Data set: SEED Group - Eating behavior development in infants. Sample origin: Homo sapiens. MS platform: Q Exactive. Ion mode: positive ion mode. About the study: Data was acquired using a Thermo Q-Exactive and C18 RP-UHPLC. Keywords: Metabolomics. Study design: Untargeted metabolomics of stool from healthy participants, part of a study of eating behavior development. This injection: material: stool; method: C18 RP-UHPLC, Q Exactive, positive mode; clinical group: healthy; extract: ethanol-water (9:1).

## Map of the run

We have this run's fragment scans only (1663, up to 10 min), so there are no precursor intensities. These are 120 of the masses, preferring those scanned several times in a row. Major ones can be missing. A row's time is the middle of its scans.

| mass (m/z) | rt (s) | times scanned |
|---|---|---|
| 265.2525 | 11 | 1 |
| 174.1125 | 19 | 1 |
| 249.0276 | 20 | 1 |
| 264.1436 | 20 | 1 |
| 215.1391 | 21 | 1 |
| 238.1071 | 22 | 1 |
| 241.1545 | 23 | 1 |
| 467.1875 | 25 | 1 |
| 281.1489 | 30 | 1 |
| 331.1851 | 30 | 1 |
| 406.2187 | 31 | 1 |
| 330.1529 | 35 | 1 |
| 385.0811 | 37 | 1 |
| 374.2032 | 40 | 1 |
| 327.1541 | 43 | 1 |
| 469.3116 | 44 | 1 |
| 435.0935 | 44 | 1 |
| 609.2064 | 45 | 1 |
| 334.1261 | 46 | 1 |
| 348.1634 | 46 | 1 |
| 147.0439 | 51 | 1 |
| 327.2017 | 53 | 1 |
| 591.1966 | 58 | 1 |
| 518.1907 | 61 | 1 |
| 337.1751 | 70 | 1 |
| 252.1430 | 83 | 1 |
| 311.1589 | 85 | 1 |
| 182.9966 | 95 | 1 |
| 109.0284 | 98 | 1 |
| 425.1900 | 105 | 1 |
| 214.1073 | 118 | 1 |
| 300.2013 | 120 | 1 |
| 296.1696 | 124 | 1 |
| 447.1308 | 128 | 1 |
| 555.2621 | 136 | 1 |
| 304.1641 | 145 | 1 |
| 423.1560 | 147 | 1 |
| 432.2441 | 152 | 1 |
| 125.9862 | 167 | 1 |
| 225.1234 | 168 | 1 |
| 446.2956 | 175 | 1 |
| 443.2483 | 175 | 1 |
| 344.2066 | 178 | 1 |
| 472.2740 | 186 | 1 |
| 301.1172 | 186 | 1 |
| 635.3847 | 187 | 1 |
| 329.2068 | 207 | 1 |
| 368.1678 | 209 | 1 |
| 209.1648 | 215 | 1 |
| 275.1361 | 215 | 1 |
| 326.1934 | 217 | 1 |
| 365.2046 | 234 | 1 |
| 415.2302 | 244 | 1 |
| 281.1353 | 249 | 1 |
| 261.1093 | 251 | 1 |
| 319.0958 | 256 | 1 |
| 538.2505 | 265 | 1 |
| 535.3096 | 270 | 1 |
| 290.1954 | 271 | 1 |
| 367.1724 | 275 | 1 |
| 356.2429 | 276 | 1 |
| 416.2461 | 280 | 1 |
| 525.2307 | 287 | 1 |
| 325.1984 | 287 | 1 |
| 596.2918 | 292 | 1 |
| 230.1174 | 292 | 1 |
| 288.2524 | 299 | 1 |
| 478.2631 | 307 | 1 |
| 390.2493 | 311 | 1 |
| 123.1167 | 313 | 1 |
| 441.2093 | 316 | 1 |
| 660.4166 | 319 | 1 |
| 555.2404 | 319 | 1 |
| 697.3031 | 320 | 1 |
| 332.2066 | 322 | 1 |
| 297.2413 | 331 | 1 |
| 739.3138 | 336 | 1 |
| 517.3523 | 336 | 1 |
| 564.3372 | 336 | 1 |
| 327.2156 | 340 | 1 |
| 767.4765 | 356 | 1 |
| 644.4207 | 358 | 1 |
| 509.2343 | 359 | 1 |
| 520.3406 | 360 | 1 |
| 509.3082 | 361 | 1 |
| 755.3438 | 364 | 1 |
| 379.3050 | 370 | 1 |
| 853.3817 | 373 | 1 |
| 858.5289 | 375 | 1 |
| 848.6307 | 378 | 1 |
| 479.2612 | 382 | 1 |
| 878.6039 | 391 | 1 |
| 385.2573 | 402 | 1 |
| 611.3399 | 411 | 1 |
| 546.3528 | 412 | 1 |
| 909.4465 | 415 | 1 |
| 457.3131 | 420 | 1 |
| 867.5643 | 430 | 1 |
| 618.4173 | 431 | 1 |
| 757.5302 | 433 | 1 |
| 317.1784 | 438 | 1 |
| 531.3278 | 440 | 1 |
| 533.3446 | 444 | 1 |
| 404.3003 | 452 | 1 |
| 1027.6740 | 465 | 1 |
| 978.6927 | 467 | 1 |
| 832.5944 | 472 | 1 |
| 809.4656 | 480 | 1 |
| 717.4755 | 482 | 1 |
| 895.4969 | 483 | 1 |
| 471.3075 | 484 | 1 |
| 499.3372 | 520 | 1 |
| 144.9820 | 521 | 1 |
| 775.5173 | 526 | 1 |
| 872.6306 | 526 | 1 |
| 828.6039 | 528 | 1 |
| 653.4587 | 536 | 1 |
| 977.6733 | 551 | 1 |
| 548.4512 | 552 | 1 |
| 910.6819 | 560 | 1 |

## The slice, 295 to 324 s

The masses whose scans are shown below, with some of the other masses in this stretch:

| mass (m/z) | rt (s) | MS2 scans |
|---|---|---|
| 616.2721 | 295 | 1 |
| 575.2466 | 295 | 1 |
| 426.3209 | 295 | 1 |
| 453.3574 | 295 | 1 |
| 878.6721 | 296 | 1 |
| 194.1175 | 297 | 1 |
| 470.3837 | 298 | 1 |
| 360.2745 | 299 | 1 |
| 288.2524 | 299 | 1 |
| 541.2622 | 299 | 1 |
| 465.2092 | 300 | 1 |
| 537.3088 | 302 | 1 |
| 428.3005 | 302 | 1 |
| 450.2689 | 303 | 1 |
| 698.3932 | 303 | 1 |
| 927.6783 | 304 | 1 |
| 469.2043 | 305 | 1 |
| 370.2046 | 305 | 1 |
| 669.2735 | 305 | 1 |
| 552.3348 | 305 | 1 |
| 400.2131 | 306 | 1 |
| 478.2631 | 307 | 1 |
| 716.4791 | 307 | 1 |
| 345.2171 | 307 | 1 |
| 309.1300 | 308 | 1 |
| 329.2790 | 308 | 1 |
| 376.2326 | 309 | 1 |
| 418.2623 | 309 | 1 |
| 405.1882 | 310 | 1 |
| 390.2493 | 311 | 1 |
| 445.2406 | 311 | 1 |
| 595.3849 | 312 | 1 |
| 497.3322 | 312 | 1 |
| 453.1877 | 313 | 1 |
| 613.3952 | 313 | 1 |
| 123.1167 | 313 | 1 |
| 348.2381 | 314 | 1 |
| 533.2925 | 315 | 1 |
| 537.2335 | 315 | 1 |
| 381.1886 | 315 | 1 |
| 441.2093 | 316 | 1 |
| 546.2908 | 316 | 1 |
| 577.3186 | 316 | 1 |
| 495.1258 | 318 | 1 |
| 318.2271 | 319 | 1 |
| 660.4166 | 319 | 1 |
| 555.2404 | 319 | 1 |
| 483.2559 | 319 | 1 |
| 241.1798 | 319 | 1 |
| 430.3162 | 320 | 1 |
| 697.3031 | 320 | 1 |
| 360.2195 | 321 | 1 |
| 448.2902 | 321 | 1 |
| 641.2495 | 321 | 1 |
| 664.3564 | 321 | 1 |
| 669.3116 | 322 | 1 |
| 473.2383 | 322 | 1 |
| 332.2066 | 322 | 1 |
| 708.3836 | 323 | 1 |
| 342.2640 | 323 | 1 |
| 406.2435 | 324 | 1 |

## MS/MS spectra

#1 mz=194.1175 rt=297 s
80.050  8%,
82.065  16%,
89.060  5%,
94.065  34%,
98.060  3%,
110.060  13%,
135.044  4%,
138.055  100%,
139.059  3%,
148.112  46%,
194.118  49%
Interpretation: Likely formula C11H15NO2 ([M+H]+, ion C11H16NO2+). Estimated probability 0.95.
Peaks:
80.050 C5H6N+
82.065 C5H8N+
94.065 C6H8N+
110.060 C6H8NO+ loss of C5H8O
138.055 C7H8NO2+ loss of C4H8
148.112 C10H14N+ loss of CH2O2
194.118 C11H16NO2+ precursor

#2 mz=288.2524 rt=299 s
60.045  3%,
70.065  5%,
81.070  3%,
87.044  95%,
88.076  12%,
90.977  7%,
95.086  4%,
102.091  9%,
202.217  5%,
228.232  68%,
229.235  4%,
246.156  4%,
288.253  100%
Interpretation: Likely formula C16H33NO3 ([M+H]+, ion C16H34NO3+). Estimated probability 0.91.
Peaks:
70.065 C4H8N+
87.044 C4H7O2+
88.076 C4H10NO+
95.086 C7H11+
102.091 C5H12NO+
202.217 C12H28NO+ loss of C4H6O2
228.232 C14H30NO+ loss of C2H4O2
288.253 C16H34NO3+ precursor
Possible structures for C16H33NO3 [M+H]+ (probability):
CCCCCCCCCCN(CCO)CCOC(C)=O (in silico) (20%)
not listed (80%)

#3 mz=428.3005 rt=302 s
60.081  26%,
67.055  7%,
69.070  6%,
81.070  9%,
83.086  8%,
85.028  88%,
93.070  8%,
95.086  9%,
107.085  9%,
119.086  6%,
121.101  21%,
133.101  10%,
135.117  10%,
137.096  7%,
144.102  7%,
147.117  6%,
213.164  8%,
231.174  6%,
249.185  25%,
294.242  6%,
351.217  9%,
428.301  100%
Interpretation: acylcarnitine; CAR 16:2;O2; C23H41NO6; [M+H]+.
Peaks:
60.081 C3H10N+
67.055 C5H7+
69.070 C5H9+
81.070 C6H9+
83.086 C6H11+
85.028 C4H5O2+
93.070 C7H9+
95.086 C7H11+
107.085 C8H11+
119.086 C9H11+
121.101 C9H13+
135.117 C10H15+
137.096 C9H13O+
144.102 C7H14NO2+
147.117 C11H15+
213.164 C16H21+
231.174 C16H23O+
249.185 C16H25O2+
294.242 C18H32NO2+
351.217 C20H31O5+
428.301 C23H42NO6+ precursor

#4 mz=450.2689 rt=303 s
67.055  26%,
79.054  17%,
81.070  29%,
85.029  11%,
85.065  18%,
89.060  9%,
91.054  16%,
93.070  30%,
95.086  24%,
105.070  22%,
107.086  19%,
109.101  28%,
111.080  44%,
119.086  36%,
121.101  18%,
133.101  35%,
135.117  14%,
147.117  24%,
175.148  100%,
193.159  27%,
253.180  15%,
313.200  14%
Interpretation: Likely formula C21H36O9 ([M+NH4]+, ion C21H40NO9+). Estimated probability 0.97.
Peaks:
67.055 C5H7+
79.054 C6H7+
81.070 C6H9+
85.029 C4H5O2+
85.065 C5H9O+
89.060 C4H9O2+
91.054 C7H7+
93.070 C7H9+
95.086 C7H11+
105.070 C8H9+
107.086 C8H11+
109.101 C8H13+
111.080 C7H11O+
119.086 C9H11+
121.101 C9H13+
135.117 C10H15+
147.117 C11H15+
175.148 C13H19+
193.159 C13H21O+
253.180 C15H25O3+
313.200 C17H29O5+

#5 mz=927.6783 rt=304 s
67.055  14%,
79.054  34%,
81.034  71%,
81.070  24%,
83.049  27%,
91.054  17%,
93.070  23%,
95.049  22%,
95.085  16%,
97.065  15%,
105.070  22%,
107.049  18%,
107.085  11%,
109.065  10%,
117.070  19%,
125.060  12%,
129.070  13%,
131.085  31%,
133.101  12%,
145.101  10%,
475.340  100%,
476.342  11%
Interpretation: Fragments with one fitting formula: 145.101 C11H13+, 131.085 C10H11+, 129.070 C10H9+, 125.060 C7H9O2+, 117.070 C9H9+, 109.065 C7H9O+, 107.085 C8H11+, 107.049 C7H7O+, 105.070 C8H9+, 97.065 C6H9O+, 95.085 C7H11+, 95.049 C6H7O+, 93.070 C7H9+, 91.054 C7H7+, 83.049 C5H7O+, 81.070 C6H9+, 81.034 C5H5O+, 79.054 C6H7+, 67.055 C5H7+. Commonly read as 91.054 (benzyl or tropylium), though other structures fit.

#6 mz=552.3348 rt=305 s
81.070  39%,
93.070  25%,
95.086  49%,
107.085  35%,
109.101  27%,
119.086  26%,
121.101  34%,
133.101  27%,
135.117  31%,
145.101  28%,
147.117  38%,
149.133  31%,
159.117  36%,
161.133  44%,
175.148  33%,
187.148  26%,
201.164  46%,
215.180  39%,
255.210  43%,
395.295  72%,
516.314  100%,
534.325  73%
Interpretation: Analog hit: Cys-UDCA | CC(CCC(=O)NC(CS)C(=O)O)C1CCC2C3C(O)CC4CC(O)CCC4(C)C3CCC12C | [M+H]+ | delta +56.0262 | +C3H4O. Likely C30H49NO6S, observed as [M+H]+. Treat the relationship as a lead only.
Peaks:
81.070 C6H9+
93.070 C7H9+
95.086 C7H11+
107.085 C8H11+
109.101 C8H13+
119.086 C9H11+
121.101 C9H13+
135.117 C10H15+
145.101 C11H13+
147.117 C11H15+
149.133 C11H17+
159.117 C12H15+
161.133 C12H17+
175.148 C13H19+
187.148 C14H19+
201.164 C15H21+
215.180 C16H23+
255.210 C19H27+
395.295 C27H39O2+
516.314 C30H46NO4S+ loss of 2 H2O

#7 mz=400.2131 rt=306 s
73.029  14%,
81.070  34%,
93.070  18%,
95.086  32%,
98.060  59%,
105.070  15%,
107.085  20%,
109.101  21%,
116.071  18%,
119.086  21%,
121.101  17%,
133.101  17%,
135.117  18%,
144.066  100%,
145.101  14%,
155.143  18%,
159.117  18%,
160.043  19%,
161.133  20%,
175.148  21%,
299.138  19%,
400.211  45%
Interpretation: Fragments with one fitting formula: 161.133 C12H17+, 159.117 C12H15+, 155.143 C10H19O+, 145.101 C11H13+, 144.066 C6H10NO3+, 135.117 C10H15+, 121.101 C9H13+, 119.086 C9H11+, 116.071 C5H10NO2+, 109.101 C8H13+, 107.085 C8H11+, 105.070 C8H9+, 98.060 C5H8NO+, 95.086 C7H11+, 93.070 C7H9+, 81.070 C6H9+, 73.029 C3H5O2+. Candidate ion formulas, none certain: C20H34NO5S+ 0.32; C23H30NO5+ 0.11.

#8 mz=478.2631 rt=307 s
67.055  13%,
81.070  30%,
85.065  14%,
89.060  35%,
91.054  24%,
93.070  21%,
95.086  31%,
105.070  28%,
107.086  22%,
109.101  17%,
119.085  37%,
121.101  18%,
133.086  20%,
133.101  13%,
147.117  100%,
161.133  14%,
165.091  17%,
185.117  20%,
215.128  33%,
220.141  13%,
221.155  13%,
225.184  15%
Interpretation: Likely formula C22H36O10 ([M+NH4]+, ion C22H40NO10+). A better scan would help confirm this. Estimated probability 0.79.
Peaks:
67.055 C5H7+
81.070 C6H9+
85.065 C5H9O+
89.060 C4H9O2+
91.054 C7H7+
93.070 C7H9+
95.086 C7H11+
105.070 C8H9+
107.086 C8H11+
109.101 C8H13+
119.085 C9H11+
121.101 C9H13+
147.117 C11H15+
161.133 C12H17+
165.091 C10H13O2+
185.117 C10H17O3+
215.128 C11H19O4+
225.184 C14H25O2+

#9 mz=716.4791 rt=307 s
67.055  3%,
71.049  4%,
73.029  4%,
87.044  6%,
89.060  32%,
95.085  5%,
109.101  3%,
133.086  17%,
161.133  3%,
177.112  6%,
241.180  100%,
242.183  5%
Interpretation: Likely formula C34H66O14 ([M+NH4]+, ion C34H70NO14+). Estimated probability 0.98.
Peaks:
87.044 C4H7O2+
89.060 C4H9O2+
95.085 C7H11+
177.112 C8H17O4+
241.180 C14H25O3+

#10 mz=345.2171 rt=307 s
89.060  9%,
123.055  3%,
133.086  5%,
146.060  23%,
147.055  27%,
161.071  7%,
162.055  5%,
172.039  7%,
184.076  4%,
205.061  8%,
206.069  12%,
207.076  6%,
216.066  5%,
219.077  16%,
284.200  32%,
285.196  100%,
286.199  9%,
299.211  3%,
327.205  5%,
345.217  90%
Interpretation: Likely formula C20H28N2O3 ([M+H]+, ion C20H29N2O3+). Estimated probability 0.86.
Peaks:
146.060 C9H8NO+
147.055 C8H7N2O+
161.071 C9H9N2O+
162.055 C9H8NO2+
172.039 C10H6NO2+
205.061 C10H9N2O3+
206.069 C10H10N2O3+•
207.076 C10H11N2O3+
216.066 C12H10NO3+
219.077 C11H11N2O3+
284.200 C19H26NO+ loss of CH3NO2
285.196 C18H25N2O+ loss of C2H4O2
345.217 C20H29N2O3+ precursor

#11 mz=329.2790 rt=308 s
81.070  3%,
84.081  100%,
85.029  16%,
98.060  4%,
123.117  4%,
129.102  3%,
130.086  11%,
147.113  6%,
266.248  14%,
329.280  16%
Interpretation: Likely formula C18H36N2O3 ([M+H]+, ion C18H37N2O3+). Estimated probability 0.94. Class: Carboxylic acids and derivatives.
Peaks:
84.081 C5H10N+
85.029 C4H5O2+
98.060 C5H8NO+
123.117 C9H15+
130.086 C6H12NO2+
147.113 C6H15N2O2+
266.248 C17H32NO+ loss of CH5NO2
329.280 C18H37N2O3+ precursor
Possible structures for C18H36N2O3 [M+H]+ (probability):
Lauroyl Lysine, CCCCCCCCCCCC(=O)NCCCCC(N)C(=O)O (19%)
Lys-C12:0, CCCCCCCCCCCC(=O)NC(CCCCN)C(=O)O (8%)
not listed (73%)

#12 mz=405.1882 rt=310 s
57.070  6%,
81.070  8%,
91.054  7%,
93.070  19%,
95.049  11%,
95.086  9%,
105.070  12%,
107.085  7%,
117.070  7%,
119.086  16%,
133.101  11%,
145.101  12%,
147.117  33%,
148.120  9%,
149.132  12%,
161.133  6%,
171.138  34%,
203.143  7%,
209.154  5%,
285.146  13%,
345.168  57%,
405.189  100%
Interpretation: Likely formula C20H30O7 ([M+Na]+, ion C20H30NaO7+). Estimated probability 0.99.
Peaks:
57.070 C4H9+
81.070 C6H9+
91.054 C7H7+
93.070 C7H9+
95.049 C6H7O+
95.086 C7H11+
105.070 C8H9+
107.085 C8H11+
117.070 C9H9+
119.086 C9H11+
145.101 C11H13+
147.117 C11H15+
149.132 C11H17+
161.133 C12H17+
171.138 C10H19O2+
203.143 C14H19O+
209.154 C13H21O2+
285.146 C16H22NaO3+
345.168 C18H26NaO5+ loss of C2H4O2
405.189 C20H30NaO7+ precursor
Possible structures for C20H30O7 [M+Na]+ (probability):
C=CCCCC(OC(C)=O)C1OCC(C(=C)C)C(OC(C)=O)C1OC(C)=O (10%)
not listed (90%)

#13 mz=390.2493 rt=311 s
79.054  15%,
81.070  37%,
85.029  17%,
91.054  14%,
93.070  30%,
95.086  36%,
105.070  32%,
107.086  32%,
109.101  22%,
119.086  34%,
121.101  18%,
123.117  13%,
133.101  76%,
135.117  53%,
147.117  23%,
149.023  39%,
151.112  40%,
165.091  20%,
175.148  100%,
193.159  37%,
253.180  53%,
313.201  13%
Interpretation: Likely formula C19H32O7 ([M+NH4]+, ion C19H36NO7+). Estimated probability 0.98.
Peaks:
79.054 C6H7+
81.070 C6H9+
85.029 C4H5O2+
91.054 C7H7+
93.070 C7H9+
95.086 C7H11+
105.070 C8H9+
107.086 C8H11+
109.101 C8H13+
119.086 C9H11+
121.101 C9H13+
123.117 C9H15+
135.117 C10H15+
147.117 C11H15+
149.023 C8H5O3+
151.112 C10H15O+
165.091 C10H13O2+
175.148 C13H19+
193.159 C13H21O+
253.180 C15H25O3+
313.201 C17H29O5+ loss of C2H7NO2

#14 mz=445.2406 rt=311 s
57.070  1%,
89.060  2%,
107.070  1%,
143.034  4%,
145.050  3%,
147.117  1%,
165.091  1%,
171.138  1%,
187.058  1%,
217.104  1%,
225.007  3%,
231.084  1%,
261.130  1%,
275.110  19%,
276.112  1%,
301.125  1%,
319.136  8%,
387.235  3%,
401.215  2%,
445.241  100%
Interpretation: Likely formula C20H38O9 ([M+Na]+, ion C20H38NaO9+). Estimated probability 0.97. Class: Carboxylic acids and derivatives.
Peaks:
89.060 C4H9O2+
107.070 C4H11O3+
143.034 C6H7O4+
145.050 C6H9O4+
165.091 C10H13O2+
171.138 C10H19O2+
187.058 C6H12NaO5+
217.104 C8H18NaO5+
231.084 C8H16NaO6+
275.110 C10H20NaO7+
319.136 C12H24NaO8+
387.235 C18H36NaO7+ loss of C2H2O2
445.241 C20H38NaO9+ precursor
Possible structures for C20H38O9 [M+Na]+ (probability):
CCCCCCCC(=O)OCCOCCOCCOCCOCCOCC(=O)O (49%)
CCCCC(CC)C(=O)OCCOCCOCCOCCOCCOCC(=O)O (22%)
not listed (29%)

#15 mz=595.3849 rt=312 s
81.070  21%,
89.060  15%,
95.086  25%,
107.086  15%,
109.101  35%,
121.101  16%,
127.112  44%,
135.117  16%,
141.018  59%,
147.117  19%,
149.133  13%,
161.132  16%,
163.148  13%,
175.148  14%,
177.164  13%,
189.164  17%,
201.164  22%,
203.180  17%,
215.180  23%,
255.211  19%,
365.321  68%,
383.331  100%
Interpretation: Composition C33H55O9+; not identified further. Estimated probability 0.99. Class: Steroids and steroid derivatives.
Peaks:
81.070 C6H9+
95.086 C7H11+
107.086 C8H11+
109.101 C8H13+
121.101 C9H13+
127.112 C8H15O+
135.117 C10H15+
141.018 C6H5O4+
147.117 C11H15+
149.133 C11H17+
161.132 C12H17+
163.148 C12H19+
175.148 C13H19+
177.164 C13H21+
189.164 C14H21+
201.164 C15H21+
203.180 C15H23+
215.180 C16H23+
255.211 C19H27+
365.321 C27H41+
383.331 C27H43O+

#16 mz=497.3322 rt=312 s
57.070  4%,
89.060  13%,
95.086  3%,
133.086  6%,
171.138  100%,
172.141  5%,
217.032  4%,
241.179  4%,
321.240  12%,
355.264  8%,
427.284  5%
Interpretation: Likely formula C24H48O10 ([M+H]+, ion C24H49O10+). Estimated probability 0.84.
Peaks:
89.060 C4H9O2+
171.138 C10H19O2+
Possible structures for C24H48O10 [M+H]+ (probability):
CCCCCCCC(=O)OCCOCCOCCOCCOCCOCCOCCOCCO (34%)
CCCCC(CC)C(=O)OCCOCCOCCOCCOCCOCCOCCOCCO (5%)
not listed (61%)

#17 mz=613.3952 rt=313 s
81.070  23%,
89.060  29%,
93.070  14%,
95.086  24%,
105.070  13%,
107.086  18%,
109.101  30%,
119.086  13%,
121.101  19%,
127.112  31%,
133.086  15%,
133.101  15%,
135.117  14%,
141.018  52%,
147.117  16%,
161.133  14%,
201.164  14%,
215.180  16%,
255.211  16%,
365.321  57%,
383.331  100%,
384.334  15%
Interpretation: Ion formula probably C33H57O10+. Estimated probability 0.59.
Peaks:
81.070 C6H9+
89.060 C4H9O2+
93.070 C7H9+
95.086 C7H11+
105.070 C8H9+
107.086 C8H11+
109.101 C8H13+
119.086 C9H11+
121.101 C9H13+
127.112 C8H15O+
135.117 C10H15+
141.018 C6H5O4+
147.117 C11H15+
161.133 C12H17+
201.164 C15H21+
215.180 C16H23+
255.211 C19H27+
383.331 C27H43O+

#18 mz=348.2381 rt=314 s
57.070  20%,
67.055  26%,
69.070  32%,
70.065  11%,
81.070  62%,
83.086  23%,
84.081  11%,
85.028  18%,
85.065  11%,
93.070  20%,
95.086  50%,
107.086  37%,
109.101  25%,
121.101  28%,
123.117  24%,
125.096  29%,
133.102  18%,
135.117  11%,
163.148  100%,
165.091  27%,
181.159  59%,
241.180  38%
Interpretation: Likely formula C17H30O6 ([M+NH4]+, ion C17H34NO6+). Estimated probability 0.72.
Peaks:
57.070 C4H9+
67.055 C5H7+
69.070 C5H9+
81.070 C6H9+
83.086 C6H11+
85.028 C4H5O2+
85.065 C5H9O+
93.070 C7H9+
95.086 C7H11+
107.086 C8H11+
109.101 C8H13+
121.101 C9H13+
123.117 C9H15+
125.096 C8H13O+
135.117 C10H15+
163.148 C12H19+
165.091 C10H13O2+
181.159 C12H21O+
241.180 C14H25O3+

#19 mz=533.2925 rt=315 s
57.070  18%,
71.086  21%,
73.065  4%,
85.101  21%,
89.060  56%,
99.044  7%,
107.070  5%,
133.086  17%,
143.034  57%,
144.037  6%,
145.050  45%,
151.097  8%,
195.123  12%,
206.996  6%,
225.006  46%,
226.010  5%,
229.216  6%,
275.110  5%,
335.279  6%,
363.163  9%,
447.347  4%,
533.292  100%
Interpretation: Likely formula C24H46O11 ([M+Na]+, ion C24H46NaO11+). Estimated probability 0.90.
Peaks:
57.070 C4H9+
71.086 C5H11+
73.065 C4H9O+
85.101 C6H13+
89.060 C4H9O2+
99.044 C5H7O2+
107.070 C4H11O3+
143.034 C6H7O4+
145.050 C6H9O4+
151.097 C6H15O4+
195.123 C8H19O5+
229.216 C14H29O2+
275.110 C10H20NaO7+
335.279 C18H39O5+
363.163 C14H28NaO9+
533.292 C24H46NaO11+ precursor
Possible structures for C24H46O11 [M+Na]+ (probability):
CCCCCCCC(=O)OCCOCCOCCOCCOCCOCCOCCOCC(=O)O (26%)
CCCCC(CC)C(=O)OCCOCCOCCOCCOCCOCCOCCOCC(=O)O (14%)
not listed (60%)

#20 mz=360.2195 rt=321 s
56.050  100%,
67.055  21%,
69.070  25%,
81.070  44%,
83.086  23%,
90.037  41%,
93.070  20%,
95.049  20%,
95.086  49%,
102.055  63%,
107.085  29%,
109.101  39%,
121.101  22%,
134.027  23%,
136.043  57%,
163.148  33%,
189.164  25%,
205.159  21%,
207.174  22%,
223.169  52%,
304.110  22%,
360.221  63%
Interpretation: Composition C18H34NO4S+; not identified further. Estimated probability 0.92.
Peaks:
56.050 C3H6N+
67.055 C5H7+
69.070 C5H9+
81.070 C6H9+
83.086 C6H11+
90.037 C3H8NS+
93.070 C7H9+
95.049 C6H7O+
95.086 C7H11+
102.055 C4H8NO2+
107.085 C8H11+
109.101 C8H13+
121.101 C9H13+
134.027 C4H8NO2S+
136.043 C4H10NO2S+
163.148 C12H19+
189.164 C14H21+
205.159 C14H21O+
207.174 C14H23O+
223.169 C14H23O2+
360.221 C18H34NO4S+ precursor

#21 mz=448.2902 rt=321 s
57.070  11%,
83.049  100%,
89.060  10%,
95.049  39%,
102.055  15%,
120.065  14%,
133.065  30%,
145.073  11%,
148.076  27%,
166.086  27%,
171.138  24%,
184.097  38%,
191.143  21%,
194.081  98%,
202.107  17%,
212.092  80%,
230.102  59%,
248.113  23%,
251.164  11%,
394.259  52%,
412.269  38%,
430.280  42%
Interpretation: Likely formula C22H41NO8 ([M+H]+, ion C22H42NO8+). Estimated probability 0.95.
Peaks:
57.070 C4H9+
83.049 C5H7O+
89.060 C4H9O2+
95.049 C6H7O+
102.055 C4H8NO2+
120.065 C4H10NO3+
133.065 C9H9O+
148.076 C9H10NO+
166.086 C9H12NO2+
171.138 C10H19O2+
184.097 C9H14NO3+
191.143 C13H19O+
194.081 C10H12NO3+
202.107 C9H16NO4+
212.092 C10H14NO4+
230.102 C10H16NO5+
248.113 C10H18NO6+
394.259 C22H36NO5+ loss of 3 H2O
412.269 C22H38NO6+ loss of 2 H2O
430.280 C22H40NO7+ loss of H2O

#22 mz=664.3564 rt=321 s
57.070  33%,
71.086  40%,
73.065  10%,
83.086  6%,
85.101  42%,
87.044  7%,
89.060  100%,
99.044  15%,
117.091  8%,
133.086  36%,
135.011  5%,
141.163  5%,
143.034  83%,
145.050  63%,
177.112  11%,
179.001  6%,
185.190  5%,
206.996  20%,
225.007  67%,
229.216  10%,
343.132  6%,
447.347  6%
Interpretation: Likely formula C28H54O14S ([M+NH4]+, ion C28H58NO14S+). Estimated probability 0.93.
Peaks:
57.070 C4H9+
71.086 C5H11+
73.065 C4H9O+
83.086 C6H11+
85.101 C6H13+
87.044 C4H7O2+
89.060 C4H9O2+
99.044 C5H7O2+
117.091 C6H13O2+
135.011 C4H7O3S+
141.163 C10H21+
143.034 C6H7O4+
145.050 C6H9O4+
177.112 C8H17O4+
179.001 C5H7O5S+
185.190 C12H25O+
206.996 C6H7O6S+
225.007 C6H9O7S+
229.216 C14H29O2+
343.132 C23H19O3+
Possible structures for C28H54O14S [M+NH4]+ (probability):
CCCCCCCCCCOCCOCCOCCOCCOCCOCCOCCOC(=O)CC(C(=O)O)S(=O)(=O)O (in silico) (5%)
CCCCCCCCCCOCCOCCOCCOCCOCCOCCOCCOC(=O)C(CC(=O)O)S(=O)(=O)O (in silico) (5%)
not listed (90%)

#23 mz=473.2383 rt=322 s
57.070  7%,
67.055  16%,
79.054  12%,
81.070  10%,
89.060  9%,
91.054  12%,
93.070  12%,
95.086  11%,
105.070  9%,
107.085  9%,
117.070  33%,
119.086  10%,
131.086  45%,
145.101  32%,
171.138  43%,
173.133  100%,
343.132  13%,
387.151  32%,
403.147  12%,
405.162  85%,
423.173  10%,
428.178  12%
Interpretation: Composition C23H37O10+; not identified further. Estimated probability 0.99.
Peaks:
57.070 C4H9+
67.055 C5H7+
79.054 C6H7+
81.070 C6H9+
89.060 C4H9O2+
91.054 C7H7+
93.070 C7H9+
95.086 C7H11+
105.070 C8H9+
107.085 C8H11+
117.070 C9H9+
119.086 C9H11+
131.086 C10H11+
145.101 C11H13+
171.138 C10H19O2+
173.133 C13H17+

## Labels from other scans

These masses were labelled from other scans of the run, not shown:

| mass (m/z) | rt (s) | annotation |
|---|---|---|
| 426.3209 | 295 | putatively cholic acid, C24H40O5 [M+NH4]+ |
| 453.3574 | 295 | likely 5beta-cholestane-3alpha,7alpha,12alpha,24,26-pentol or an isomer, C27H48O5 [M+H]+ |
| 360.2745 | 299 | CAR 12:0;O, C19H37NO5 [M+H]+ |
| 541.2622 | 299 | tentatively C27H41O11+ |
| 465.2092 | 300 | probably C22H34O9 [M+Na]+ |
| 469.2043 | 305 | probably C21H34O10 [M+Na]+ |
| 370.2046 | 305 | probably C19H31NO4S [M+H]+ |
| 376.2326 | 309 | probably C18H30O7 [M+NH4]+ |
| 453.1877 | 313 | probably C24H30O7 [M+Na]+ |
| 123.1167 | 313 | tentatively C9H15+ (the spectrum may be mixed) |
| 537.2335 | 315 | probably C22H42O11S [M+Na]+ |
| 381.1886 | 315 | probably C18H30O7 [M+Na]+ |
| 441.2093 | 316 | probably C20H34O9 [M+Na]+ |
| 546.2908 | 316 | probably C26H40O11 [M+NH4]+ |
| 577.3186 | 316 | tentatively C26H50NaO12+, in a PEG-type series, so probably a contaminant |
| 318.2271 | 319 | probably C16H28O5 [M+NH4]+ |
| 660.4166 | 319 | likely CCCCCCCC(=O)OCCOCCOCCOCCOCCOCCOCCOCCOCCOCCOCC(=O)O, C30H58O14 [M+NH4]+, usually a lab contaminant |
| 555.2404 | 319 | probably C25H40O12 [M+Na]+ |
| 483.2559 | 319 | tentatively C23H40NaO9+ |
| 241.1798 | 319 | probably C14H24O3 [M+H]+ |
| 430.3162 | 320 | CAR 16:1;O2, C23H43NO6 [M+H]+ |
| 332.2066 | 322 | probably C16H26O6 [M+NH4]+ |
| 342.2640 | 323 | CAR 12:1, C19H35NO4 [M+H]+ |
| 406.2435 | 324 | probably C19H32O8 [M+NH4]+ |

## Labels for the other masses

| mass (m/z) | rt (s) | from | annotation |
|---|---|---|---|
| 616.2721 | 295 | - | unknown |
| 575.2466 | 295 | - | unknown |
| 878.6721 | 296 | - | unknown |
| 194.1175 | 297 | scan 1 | probably C11H15NO2 [M+H]+ |
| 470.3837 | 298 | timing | probably [M+NH4]+ of the molecule that gives 453.3574 (C27H48O5) |
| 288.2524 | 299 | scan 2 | probably C16H33NO3 [M+H]+ |
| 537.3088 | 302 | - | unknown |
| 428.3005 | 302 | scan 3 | CAR 16:2;O2, C23H41NO6 [M+H]+ |
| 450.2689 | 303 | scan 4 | probably C21H36O9 [M+NH4]+ |
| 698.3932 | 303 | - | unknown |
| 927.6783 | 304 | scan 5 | unknown |
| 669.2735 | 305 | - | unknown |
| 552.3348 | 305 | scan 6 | probably C30H49NO6S [M+H]+ |
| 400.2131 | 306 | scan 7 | unknown |
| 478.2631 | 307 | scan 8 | probably C22H36O10 [M+NH4]+ |
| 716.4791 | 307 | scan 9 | probably C34H66O14 [M+NH4]+ |
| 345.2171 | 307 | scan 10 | probably C20H28N2O3 [M+H]+ |
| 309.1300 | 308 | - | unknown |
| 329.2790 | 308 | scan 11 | probably C18H36N2O3 [M+H]+ |
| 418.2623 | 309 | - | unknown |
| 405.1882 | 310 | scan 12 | probably C20H30O7 [M+Na]+ |
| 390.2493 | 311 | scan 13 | probably C19H32O7 [M+NH4]+ |
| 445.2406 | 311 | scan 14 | probably C20H38O9 [M+Na]+, in a PEG-type series, so probably a contaminant |
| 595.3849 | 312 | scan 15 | C33H55O9+ |
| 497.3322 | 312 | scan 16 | probably C24H48O10 [M+H]+ |
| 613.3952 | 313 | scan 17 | tentatively C33H57O10+ |
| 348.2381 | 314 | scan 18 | probably C17H30O6 [M+NH4]+ |
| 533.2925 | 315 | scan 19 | probably C24H46O11 [M+Na]+, in a PEG-type series, so probably a contaminant |
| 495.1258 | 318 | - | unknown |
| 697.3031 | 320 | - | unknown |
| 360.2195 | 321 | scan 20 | C18H34NO4S+ |
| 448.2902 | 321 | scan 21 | probably C22H41NO8 [M+H]+ |
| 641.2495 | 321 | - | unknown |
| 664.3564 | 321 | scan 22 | probably C28H54O14S [M+NH4]+ |
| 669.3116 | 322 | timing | probably [M+Na]+ of the molecule that gives 664.3564 (C28H54O14S) |
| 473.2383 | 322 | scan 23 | C23H37O10+ |
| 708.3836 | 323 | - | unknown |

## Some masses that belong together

- At 295 s, 2 masses probably come from one molecule, likely 5beta-cholestane-3alpha,7alpha,12alpha,24,26-pentol or an isomer (C27H48O5): 453.3574 [M+H]+ and 470.3837 [M+NH4]+.
- At 321 s, 2 masses probably come from one molecule, C28H54O14S: 664.3564 [M+NH4]+ and 669.3116 [M+Na]+.